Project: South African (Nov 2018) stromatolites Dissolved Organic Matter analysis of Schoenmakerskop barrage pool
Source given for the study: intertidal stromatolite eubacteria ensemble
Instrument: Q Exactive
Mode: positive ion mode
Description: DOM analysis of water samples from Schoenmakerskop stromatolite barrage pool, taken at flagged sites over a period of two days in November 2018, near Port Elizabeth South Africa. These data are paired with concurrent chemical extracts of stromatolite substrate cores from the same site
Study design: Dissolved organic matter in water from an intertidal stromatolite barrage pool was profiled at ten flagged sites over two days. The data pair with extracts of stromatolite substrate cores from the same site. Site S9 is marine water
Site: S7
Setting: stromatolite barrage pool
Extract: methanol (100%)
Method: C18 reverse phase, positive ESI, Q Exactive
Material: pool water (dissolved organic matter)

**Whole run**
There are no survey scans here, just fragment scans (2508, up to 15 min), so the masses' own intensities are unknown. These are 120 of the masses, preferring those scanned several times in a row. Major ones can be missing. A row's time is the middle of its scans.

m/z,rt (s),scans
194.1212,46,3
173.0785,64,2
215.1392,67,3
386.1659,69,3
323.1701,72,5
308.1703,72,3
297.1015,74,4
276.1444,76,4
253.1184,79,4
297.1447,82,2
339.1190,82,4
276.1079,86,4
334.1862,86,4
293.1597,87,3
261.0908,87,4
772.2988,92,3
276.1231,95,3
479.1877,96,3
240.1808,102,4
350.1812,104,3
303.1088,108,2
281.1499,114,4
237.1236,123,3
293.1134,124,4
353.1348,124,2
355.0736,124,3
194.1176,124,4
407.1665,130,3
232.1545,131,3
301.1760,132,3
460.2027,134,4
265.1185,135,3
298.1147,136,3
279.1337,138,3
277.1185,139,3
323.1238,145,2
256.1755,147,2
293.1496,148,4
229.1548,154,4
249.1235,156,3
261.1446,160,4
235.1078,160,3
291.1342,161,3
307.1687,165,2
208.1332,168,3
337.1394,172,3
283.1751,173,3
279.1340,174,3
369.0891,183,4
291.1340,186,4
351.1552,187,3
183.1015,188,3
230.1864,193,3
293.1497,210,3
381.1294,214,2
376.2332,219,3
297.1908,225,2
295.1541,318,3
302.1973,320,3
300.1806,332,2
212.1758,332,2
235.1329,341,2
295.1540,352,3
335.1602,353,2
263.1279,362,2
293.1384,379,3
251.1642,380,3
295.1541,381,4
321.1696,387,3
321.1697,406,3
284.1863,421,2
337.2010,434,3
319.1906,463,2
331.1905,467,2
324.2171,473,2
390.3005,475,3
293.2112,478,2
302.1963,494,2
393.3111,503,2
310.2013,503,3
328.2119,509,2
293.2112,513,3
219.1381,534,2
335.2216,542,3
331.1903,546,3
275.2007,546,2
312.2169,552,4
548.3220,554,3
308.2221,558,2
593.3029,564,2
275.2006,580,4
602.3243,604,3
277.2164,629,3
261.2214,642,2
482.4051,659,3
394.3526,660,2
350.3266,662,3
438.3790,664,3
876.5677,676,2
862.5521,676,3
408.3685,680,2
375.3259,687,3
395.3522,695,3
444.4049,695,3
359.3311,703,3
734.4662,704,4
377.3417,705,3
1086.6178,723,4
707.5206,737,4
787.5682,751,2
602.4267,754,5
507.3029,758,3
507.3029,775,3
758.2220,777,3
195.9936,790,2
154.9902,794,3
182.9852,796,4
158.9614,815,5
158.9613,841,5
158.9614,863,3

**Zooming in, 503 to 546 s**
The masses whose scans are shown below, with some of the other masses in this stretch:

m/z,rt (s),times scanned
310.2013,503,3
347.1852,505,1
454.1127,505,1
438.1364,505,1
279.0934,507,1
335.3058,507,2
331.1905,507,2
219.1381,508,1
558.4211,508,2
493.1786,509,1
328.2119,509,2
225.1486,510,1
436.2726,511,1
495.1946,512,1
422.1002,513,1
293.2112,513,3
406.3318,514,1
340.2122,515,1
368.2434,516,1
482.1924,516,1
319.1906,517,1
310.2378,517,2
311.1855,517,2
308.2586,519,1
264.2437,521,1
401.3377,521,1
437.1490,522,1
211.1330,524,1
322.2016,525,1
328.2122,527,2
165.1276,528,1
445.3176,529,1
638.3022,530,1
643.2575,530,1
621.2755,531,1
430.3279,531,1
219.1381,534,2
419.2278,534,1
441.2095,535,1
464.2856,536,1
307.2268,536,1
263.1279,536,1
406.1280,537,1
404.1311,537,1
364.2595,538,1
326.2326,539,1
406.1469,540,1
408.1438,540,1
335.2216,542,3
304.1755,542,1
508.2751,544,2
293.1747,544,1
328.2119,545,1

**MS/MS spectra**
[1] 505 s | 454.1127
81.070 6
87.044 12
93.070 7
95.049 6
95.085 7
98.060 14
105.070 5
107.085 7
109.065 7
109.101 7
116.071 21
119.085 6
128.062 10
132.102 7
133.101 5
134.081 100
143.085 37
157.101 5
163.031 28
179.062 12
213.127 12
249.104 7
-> Small ions: 157.101 C12H13+, 143.085 C11H11+, 134.081 C5H12NO3+, 132.102 C6H14NO2+, 119.085 C9H11+, 116.071 C5H10NO2+, 109.101 C8H13+, 109.065 C7H9O+, 107.085 C8H11+, 105.070 C8H9+, 98.060 C5H8NO+, 95.085 C7H11+, 95.049 C6H7O+, 93.070 C7H9+, 87.044 C4H7O2+, 81.070 C6H9+. Formula: undetermined. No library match.

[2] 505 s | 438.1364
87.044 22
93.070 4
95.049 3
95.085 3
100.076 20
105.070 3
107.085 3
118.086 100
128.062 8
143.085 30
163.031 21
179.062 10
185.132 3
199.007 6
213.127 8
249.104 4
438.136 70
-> Small ions: 143.085 C11H11+, 118.086 C5H12NO2+, 100.076 C5H10NO+, 87.044 C4H7O2+. Formula: undetermined. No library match.

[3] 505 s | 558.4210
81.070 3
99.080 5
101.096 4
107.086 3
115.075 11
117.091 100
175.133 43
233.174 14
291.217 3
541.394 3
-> [M+NH4]+ of C27H56O10; best candidate, uncertain: PPG (9), CC(O)COC(C)COC(C)COC(C)COC(C)COC(C)COC(C)COC(C)COC(C)CO.
Ranked candidates for C27H56O10 [M+NH4]+: 65% PPG (9), CC(O)COC(C)COC(C)COC(C)COC(C)COC(C)COC(C)COC(C)COC(C)CO; 35% none of these
Peak formulas, by exact mass: 99.080: C6H11O+; 115.075: C6H11O2+; 117.091: C6H13O2+; 175.133: C9H19O3+; 233.174: C12H25O4+

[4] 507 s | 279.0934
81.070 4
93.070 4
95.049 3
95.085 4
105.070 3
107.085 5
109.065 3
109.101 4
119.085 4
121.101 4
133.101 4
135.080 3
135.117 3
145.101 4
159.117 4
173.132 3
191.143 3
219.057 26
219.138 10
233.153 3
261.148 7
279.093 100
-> Best ion formula, uncertain: C18H16OP+.

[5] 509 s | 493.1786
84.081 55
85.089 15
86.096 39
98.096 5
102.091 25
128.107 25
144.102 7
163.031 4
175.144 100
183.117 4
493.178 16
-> Small ions: 144.102 C7H14NO2+, 128.107 C7H14NO+, 102.091 C5H12NO+, 86.096 C5H12N+, 84.081 C5H10N+. Formula candidates: C27H29N2O5S+ 0.08. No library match.

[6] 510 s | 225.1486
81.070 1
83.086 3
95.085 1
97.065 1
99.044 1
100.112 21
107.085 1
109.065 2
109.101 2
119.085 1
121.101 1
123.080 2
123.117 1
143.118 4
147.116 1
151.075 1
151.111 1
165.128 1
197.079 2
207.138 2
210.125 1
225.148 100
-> C13H21O3+; most likely C13H20O3 as [M+H]+. No structure assigned.

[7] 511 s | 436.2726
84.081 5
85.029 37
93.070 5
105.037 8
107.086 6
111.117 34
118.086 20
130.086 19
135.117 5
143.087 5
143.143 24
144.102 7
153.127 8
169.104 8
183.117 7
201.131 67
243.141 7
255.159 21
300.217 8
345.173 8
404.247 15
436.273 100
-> C21H42NO6S+; most likely C21H41NO6S as [M+H]+. No structure assigned. A better scan would help confirm this.
Peak formulas, by exact mass: 84.081: C5H10N+; 85.029: C4H5O2+; 93.070: C7H9+; 105.037: C4H9OS+; 107.086: C8H11+; 111.117: C8H15+; 118.086: C5H12NO2+; 130.086: C6H12NO2+; 135.117: C10H15+; 143.143: C9H19O+; 144.102: C7H14NO2+; 153.127: C10H17O+; 169.104: C10H17S+; 183.117: C14H15+; 201.131: C11H21OS+; 243.141: C13H23O2S+; 255.159: C14H23O4+; 300.217: C16H30NO4+; 404.247: C20H38NO5S+; 436.273: C21H42NO6S+ (precursor)

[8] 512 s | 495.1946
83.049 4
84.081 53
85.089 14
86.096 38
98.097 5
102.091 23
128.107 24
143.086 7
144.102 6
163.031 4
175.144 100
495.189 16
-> Formula candidates: C27H31N2O5S+ 0.53. Assuming C27H31N2O5S+: fragments: 175.144 C8H19N2O2+, 144.102 C7H14NO2+, 143.086 C11H11+, 128.107 C7H14NO+, 102.091 C5H12NO+, 98.097 C6H12N+, 86.096 C5H12N+, 84.081 C5H10N+, 83.049 C5H7O+. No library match.

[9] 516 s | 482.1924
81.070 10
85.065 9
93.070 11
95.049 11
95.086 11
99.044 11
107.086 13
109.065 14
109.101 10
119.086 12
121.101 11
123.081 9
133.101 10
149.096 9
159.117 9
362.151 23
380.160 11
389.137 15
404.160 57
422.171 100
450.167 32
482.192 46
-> C25H28N3O7+; most likely C25H27N3O7 as [M+H]+. No structure assigned.
Peak formulas, by exact mass: 81.070: C6H9+; 85.065: C5H9O+; 93.070: C7H9+; 95.049: C6H7O+; 95.086: C7H11+; 99.044: C5H7O2+; 107.086: C8H11+; 109.065: C7H9O+; 109.101: C8H13+; 119.086: C9H11+; 149.096: C10H13O+; 159.117: C12H15+; 362.151: C21H20N3O3+; 380.160: C21H22N3O4+; 389.137: C24H21O5+; 404.160: C23H22N3O4+; 422.171: C23H24N3O5+; 450.167: C24H24N3O6+; 482.192: C25H28N3O7+ (precursor)

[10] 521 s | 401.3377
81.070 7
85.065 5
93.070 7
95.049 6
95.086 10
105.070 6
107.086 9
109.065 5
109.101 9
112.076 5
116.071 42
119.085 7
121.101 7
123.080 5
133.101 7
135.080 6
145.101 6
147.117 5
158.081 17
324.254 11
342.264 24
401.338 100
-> Neutral losses: C3H9N to 342.264. Formula candidates: C22H45N2O4+ 0.77. If right, neutral C22H44N2O4, [M+H]+. Assuming C22H45N2O4+: assigned product ions: 342.264 C19H36NO4+, 324.254 C19H34NO3+, 158.081 C7H12NO3+, 147.117 C11H15+, 119.085 C9H11+, 116.071 C5H10NO2+, 112.076 C6H10NO+, 109.101 C8H13+, 109.065 C7H9O+, 107.086 C8H11+, 105.070 C8H9+, 95.086 C7H11+, 95.049 C6H7O+, 93.070 C7H9+, 85.065 C5H9O+, 81.070 C6H9+. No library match.

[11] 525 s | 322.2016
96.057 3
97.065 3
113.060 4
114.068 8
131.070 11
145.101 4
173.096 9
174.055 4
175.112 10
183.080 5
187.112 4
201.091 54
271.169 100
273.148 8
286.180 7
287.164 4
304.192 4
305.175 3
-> The ion is C18H28NO4+.

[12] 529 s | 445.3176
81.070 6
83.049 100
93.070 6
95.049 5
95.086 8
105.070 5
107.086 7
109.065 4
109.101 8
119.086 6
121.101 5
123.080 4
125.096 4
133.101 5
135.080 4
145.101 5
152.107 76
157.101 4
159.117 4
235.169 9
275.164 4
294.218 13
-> Best ion formula, uncertain: C25H41N4O3+.
Peak formulas, by exact mass: 81.070: C6H9+; 83.049: C5H7O+; 93.070: C7H9+; 95.049: C6H7O+; 95.086: C7H11+; 105.070: C8H9+; 107.086: C8H11+; 109.065: C7H9O+; 109.101: C8H13+; 119.086: C9H11+; 152.107: C9H14NO+; 157.101: C12H13+; 235.169: C15H23O2+; 275.164: C17H23O3+; 294.218: C16H28N3O2+

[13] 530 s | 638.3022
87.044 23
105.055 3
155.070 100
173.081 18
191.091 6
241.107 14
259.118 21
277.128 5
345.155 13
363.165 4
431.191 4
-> [M+NH4]+ of C28H44O15, probably CC(O)CC(=O)OC(C)CC(=O)OC(C)CC(=O)OC(C)CC(=O)OC(C)CC(=O)OC(C)CC(=O)OC(C)CC(=O)O.
Ranked candidates for C28H44O15 [M+NH4]+: 75% CC(O)CC(=O)OC(C)CC(=O)OC(C)CC(=O)OC(C)CC(=O)OC(C)CC(=O)OC(C)CC(=O)OC(C)CC(=O)O; 25% none of these
Peak formulas, by exact mass: 87.044: C4H7O2+; 155.070: C8H11O3+; 173.081: C8H13O4+; 191.091: C8H15O5+; 241.107: C12H17O5+; 259.118: C12H19O6+; 277.128: C12H21O7+; 345.155: C16H25O8+; 363.165: C16H27O9+

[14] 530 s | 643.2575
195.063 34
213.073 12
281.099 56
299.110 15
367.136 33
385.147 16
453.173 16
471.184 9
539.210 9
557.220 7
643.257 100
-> Elutes with scan 13, and together they fit one molecule, C28H44O15, as [M+NH4]+ there and [M+Na]+ here. [M+Na]+ of C28H44O15, probably CC(O)CC(=O)OC(C)CC(=O)OC(C)CC(=O)OC(C)CC(=O)OC(C)CC(=O)OC(C)CC(=O)OC(C)CC(=O)O.
Ranked candidates for C28H44O15 [M+Na]+: 80% CC(O)CC(=O)OC(C)CC(=O)OC(C)CC(=O)OC(C)CC(=O)OC(C)CC(=O)OC(C)CC(=O)OC(C)CC(=O)O; 20% none of these
Peak formulas, by exact mass: 195.063: C8H12NaO4+; 213.073: C8H14NaO5+; 281.099: C12H18NaO6+; 299.110: C12H20NaO7+; 367.136: C16H24NaO8+; 385.147: C16H26NaO9+; 453.173: C20H30NaO10+; 471.184: C20H32NaO11+; 539.210: C24H36NaO12+; 557.220: C24H38NaO13+; 643.257: C28H44NaO15+ (precursor)

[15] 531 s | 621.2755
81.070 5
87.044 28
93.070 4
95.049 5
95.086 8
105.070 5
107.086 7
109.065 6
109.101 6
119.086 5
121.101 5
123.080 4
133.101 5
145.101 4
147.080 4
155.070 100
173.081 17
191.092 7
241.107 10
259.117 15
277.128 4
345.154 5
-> Comes out with scan 13, and the two masses fit one molecule, C28H44O15, as [M+NH4]+ there and [M+H]+ here. [M+H]+ of C28H44O15; best candidate, uncertain: CC(O)CC(=O)OC(C)CC(=O)OC(C)CC(=O)OC(C)CC(=O)OC(C)CC(=O)OC(C)CC(=O)OC(C)CC(=O)O.
Ranked candidates for C28H44O15 [M+H]+: 60% CC(O)CC(=O)OC(C)CC(=O)OC(C)CC(=O)OC(C)CC(=O)OC(C)CC(=O)OC(C)CC(=O)OC(C)CC(=O)O; 40% none of these
Peak formulas, by exact mass: 81.070: C6H9+; 87.044: C4H7O2+; 93.070: C7H9+; 95.049: C6H7O+; 95.086: C7H11+; 105.070: C8H9+; 107.086: C8H11+; 109.065: C7H9O+; 109.101: C8H13+; 119.086: C9H11+; 147.080: C10H11O+; 155.070: C8H11O3+; 173.081: C8H13O4+; 191.092: C8H15O5+; 241.107: C12H17O5+; 259.117: C12H19O6+; 277.128: C12H21O7+; 345.154: C16H25O8+

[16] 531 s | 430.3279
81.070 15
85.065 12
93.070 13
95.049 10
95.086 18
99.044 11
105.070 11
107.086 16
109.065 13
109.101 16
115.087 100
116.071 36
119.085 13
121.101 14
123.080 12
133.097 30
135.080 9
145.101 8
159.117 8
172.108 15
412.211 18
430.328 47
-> C22H44N3O5+; most likely C22H43N3O5 as [M+H]+. No structure assigned.
Ranked candidates for C22H43N3O5 [M+H]+: 12% CCCCCCCCCCCCC(O)CC(=O)NCC(=O)NC(CCCN)C(=O)O (in silico); 88% none of these
Peak formulas, by exact mass: 81.070: C6H9+; 85.065: C5H9O+; 93.070: C7H9+; 95.049: C6H7O+; 95.086: C7H11+; 99.044: C5H7O2+; 105.070: C8H9+; 107.086: C8H11+; 109.065: C7H9O+; 109.101: C8H13+; 115.087: C5H11N2O+; 116.071: C5H10NO2+; 119.085: C9H11+; 159.117: C12H15+; 172.108: C7H14N3O2+; 430.328: C22H44N3O5+ (precursor)

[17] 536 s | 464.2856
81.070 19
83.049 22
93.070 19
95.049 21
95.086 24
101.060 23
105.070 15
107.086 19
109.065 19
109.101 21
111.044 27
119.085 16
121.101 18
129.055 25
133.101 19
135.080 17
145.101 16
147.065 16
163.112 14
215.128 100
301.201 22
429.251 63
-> Best ion formula, uncertain: C22H42NO9+. This ion alone may not settle the call.
Peak formulas, by exact mass: 81.070: C6H9+; 83.049: C5H7O+; 93.070: C7H9+; 95.049: C6H7O+; 95.086: C7H11+; 101.060: C5H9O2+; 105.070: C8H9+; 107.086: C8H11+; 109.065: C7H9O+; 109.101: C8H13+; 111.044: C6H7O2+; 119.085: C9H11+; 129.055: C6H9O3+; 147.065: C6H11O4+; 163.112: C11H15O+; 215.128: C11H19O4+; 301.201: C16H29O5+

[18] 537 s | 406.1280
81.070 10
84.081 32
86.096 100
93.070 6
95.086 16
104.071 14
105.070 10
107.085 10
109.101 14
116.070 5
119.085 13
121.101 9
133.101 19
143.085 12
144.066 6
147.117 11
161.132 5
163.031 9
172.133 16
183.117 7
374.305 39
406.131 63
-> Small ions: 172.133 C9H18NO2+, 161.132 C12H17+, 147.117 C11H15+, 144.066 C6H10NO3+, 143.085 C11H11+, 119.085 C9H11+, 109.101 C8H13+, 107.085 C8H11+, 105.070 C8H9+, 104.071 C4H10NO2+, 95.086 C7H11+, 93.070 C7H9+, 86.096 C5H12N+, 84.081 C5H10N+, 81.070 C6H9+. Formula: undetermined. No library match.

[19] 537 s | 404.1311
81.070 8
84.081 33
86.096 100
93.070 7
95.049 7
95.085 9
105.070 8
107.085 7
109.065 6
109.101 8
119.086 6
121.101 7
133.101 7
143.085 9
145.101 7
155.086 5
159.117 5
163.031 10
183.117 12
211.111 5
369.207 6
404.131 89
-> Small ions: 143.085 C11H11+, 119.086 C9H11+, 109.101 C8H13+, 109.065 C7H9O+, 107.085 C8H11+, 105.070 C8H9+, 95.085 C7H11+, 95.049 C6H7O+, 93.070 C7H9+, 86.096 C5H12N+, 84.081 C5H10N+, 81.070 C6H9+. Formula candidates: C24H22NO3S+ 0.18. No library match.

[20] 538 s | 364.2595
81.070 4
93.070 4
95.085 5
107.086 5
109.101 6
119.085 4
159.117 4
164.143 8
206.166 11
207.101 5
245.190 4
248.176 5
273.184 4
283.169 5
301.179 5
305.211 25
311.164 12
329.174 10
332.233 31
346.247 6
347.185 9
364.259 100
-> C20H34N3O3+; most likely C20H33N3O3 as [M+H]+. No structure assigned.
Peak formulas, by exact mass: 81.070: C6H9+; 93.070: C7H9+; 95.085: C7H11+; 107.086: C8H11+; 109.101: C8H13+; 119.085: C9H11+; 159.117: C12H15+; 164.143: C11H18N+; 207.101: C12H15O3+; 245.190: C17H25O+; 248.176: C14H22N3O+; 273.184: C18H25O2+; 305.211: C19H29O3+; 332.233: C19H30N3O2+; 364.259: C20H34N3O3+ (precursor)

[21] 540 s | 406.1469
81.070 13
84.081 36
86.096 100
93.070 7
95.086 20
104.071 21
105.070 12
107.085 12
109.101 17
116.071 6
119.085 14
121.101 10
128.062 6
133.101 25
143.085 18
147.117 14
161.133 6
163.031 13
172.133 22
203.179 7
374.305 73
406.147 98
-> Small ions: 172.133 C9H18NO2+, 161.133 C12H17+, 147.117 C11H15+, 143.085 C11H11+, 119.085 C9H11+, 116.071 C5H10NO2+, 109.101 C8H13+, 107.085 C8H11+, 105.070 C8H9+, 104.071 C4H10NO2+, 95.086 C7H11+, 93.070 C7H9+, 86.096 C5H12N+, 84.081 C5H10N+, 81.070 C6H9+. Formula: undetermined. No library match.

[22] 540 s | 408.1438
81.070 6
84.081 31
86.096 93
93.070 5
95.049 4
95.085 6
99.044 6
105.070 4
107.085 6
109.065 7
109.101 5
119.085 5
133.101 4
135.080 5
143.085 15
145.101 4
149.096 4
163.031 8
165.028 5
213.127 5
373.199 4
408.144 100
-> Formula candidates: C23H22NO6+ 0.65; C15H26N3O8S+ 0.30. Assuming C23H22NO6+: fragment formulas: 213.127 C15H17O+, 149.096 C10H13O+, 143.085 C11H11+, 119.085 C9H11+, 109.101 C8H13+, 109.065 C7H9O+, 107.085 C8H11+, 105.070 C8H9+, 99.044 C5H7O2+, 95.085 C7H11+, 95.049 C6H7O+, 93.070 C7H9+, 86.096 C5H12N+, 84.081 C5H10N+, 81.070 C6H9+. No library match.

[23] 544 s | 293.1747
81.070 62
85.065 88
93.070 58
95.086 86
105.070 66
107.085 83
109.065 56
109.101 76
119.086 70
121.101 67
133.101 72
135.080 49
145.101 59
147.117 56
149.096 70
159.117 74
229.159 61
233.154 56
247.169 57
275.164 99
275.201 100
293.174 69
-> The ion is C17H25O4+.
Peak formulas, by exact mass: 81.070: C6H9+; 85.065: C5H9O+; 93.070: C7H9+; 95.086: C7H11+; 105.070: C8H9+; 107.085: C8H11+; 109.065: C7H9O+; 109.101: C8H13+; 119.086: C9H11+; 147.117: C11H15+; 149.096: C10H13O+; 159.117: C12H15+; 229.159: C16H21O+; 233.154: C15H21O2+; 247.169: C16H23O2+; 275.164: C17H23O3+; 293.174: C17H25O4+ (precursor)

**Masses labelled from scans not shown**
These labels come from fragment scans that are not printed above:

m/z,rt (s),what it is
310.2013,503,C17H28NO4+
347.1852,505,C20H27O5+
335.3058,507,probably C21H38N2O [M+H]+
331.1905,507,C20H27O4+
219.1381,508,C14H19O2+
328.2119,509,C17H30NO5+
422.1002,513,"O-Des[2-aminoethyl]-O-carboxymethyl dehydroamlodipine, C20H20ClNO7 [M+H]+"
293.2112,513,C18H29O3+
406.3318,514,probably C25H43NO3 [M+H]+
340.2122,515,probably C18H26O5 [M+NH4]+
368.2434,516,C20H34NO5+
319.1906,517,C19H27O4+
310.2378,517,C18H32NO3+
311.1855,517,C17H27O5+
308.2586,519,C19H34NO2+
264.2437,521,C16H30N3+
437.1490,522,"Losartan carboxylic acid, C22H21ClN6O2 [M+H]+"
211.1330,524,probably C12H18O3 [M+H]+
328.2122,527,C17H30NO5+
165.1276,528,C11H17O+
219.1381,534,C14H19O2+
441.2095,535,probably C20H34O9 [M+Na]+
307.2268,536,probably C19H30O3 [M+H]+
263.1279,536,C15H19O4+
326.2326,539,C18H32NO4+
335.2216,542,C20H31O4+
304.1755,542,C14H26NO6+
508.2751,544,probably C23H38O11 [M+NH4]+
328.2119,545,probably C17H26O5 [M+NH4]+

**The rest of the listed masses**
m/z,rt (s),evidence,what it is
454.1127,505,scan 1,unlabelled
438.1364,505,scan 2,unlabelled
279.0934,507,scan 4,tentatively C18H16OP+
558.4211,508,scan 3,"tentatively PPG (9), C27H56O10 [M+NH4]+, usually a lab contaminant"
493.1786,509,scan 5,unlabelled
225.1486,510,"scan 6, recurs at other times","probably C13H20O3 [M+H]+ (perhaps background, or a peak's tail)"
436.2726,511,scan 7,probably C21H41NO6S [M+H]+
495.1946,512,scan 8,unlabelled
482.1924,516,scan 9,probably C25H27N3O7 [M+H]+
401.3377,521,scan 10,unlabelled
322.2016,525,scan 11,probably C18H28NO4+
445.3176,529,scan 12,tentatively C25H41N4O3+
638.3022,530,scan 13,"likely CC(O)CC(=O)OC(C)CC(=O)OC(C)CC(=O)OC(C)CC(=O)OC(C)CC(=O)OC(C)CC(=O)OC(C)CC(=O)O, C28H44O15 [M+NH4]+, usually a lab contaminant"
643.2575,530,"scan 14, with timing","probably [M+Na]+ of the molecule that gives 638.3022 (C28H44O15), usually a lab contaminant"
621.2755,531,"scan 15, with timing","probably [M+H]+ of the molecule that gives 638.3022 (C28H44O15), usually a lab contaminant"
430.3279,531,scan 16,probably C22H43N3O5 [M+H]+
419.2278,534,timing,probably [M+H]+ of the molecule that gives 441.2095 (C20H34O9)
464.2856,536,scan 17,tentatively C22H42NO9+
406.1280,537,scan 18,unlabelled
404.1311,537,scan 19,unlabelled
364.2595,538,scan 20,probably C20H33N3O3 [M+H]+
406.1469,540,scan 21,unlabelled
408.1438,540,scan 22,unlabelled
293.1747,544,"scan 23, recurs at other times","C17H25O4+ (perhaps background, or a peak's tail)"

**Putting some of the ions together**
- At 530 s, 3 masses probably come from one molecule, likely CC(O)CC(=O)OC(C)CC(=O)OC(C)CC(=O)OC(C)CC(=O)OC(C)CC(=O)OC(C)CC(=O)OC(C)CC(=O)O (C28H44O15), usually a lab contaminant: 638.3022 [M+NH4]+, 621.2755 [M+H]+ and 643.2575 [M+Na]+.
- At 535 s, 2 masses probably come from one molecule, C20H34O9: 441.2095 [M+Na]+ and 419.2278 [M+H]+.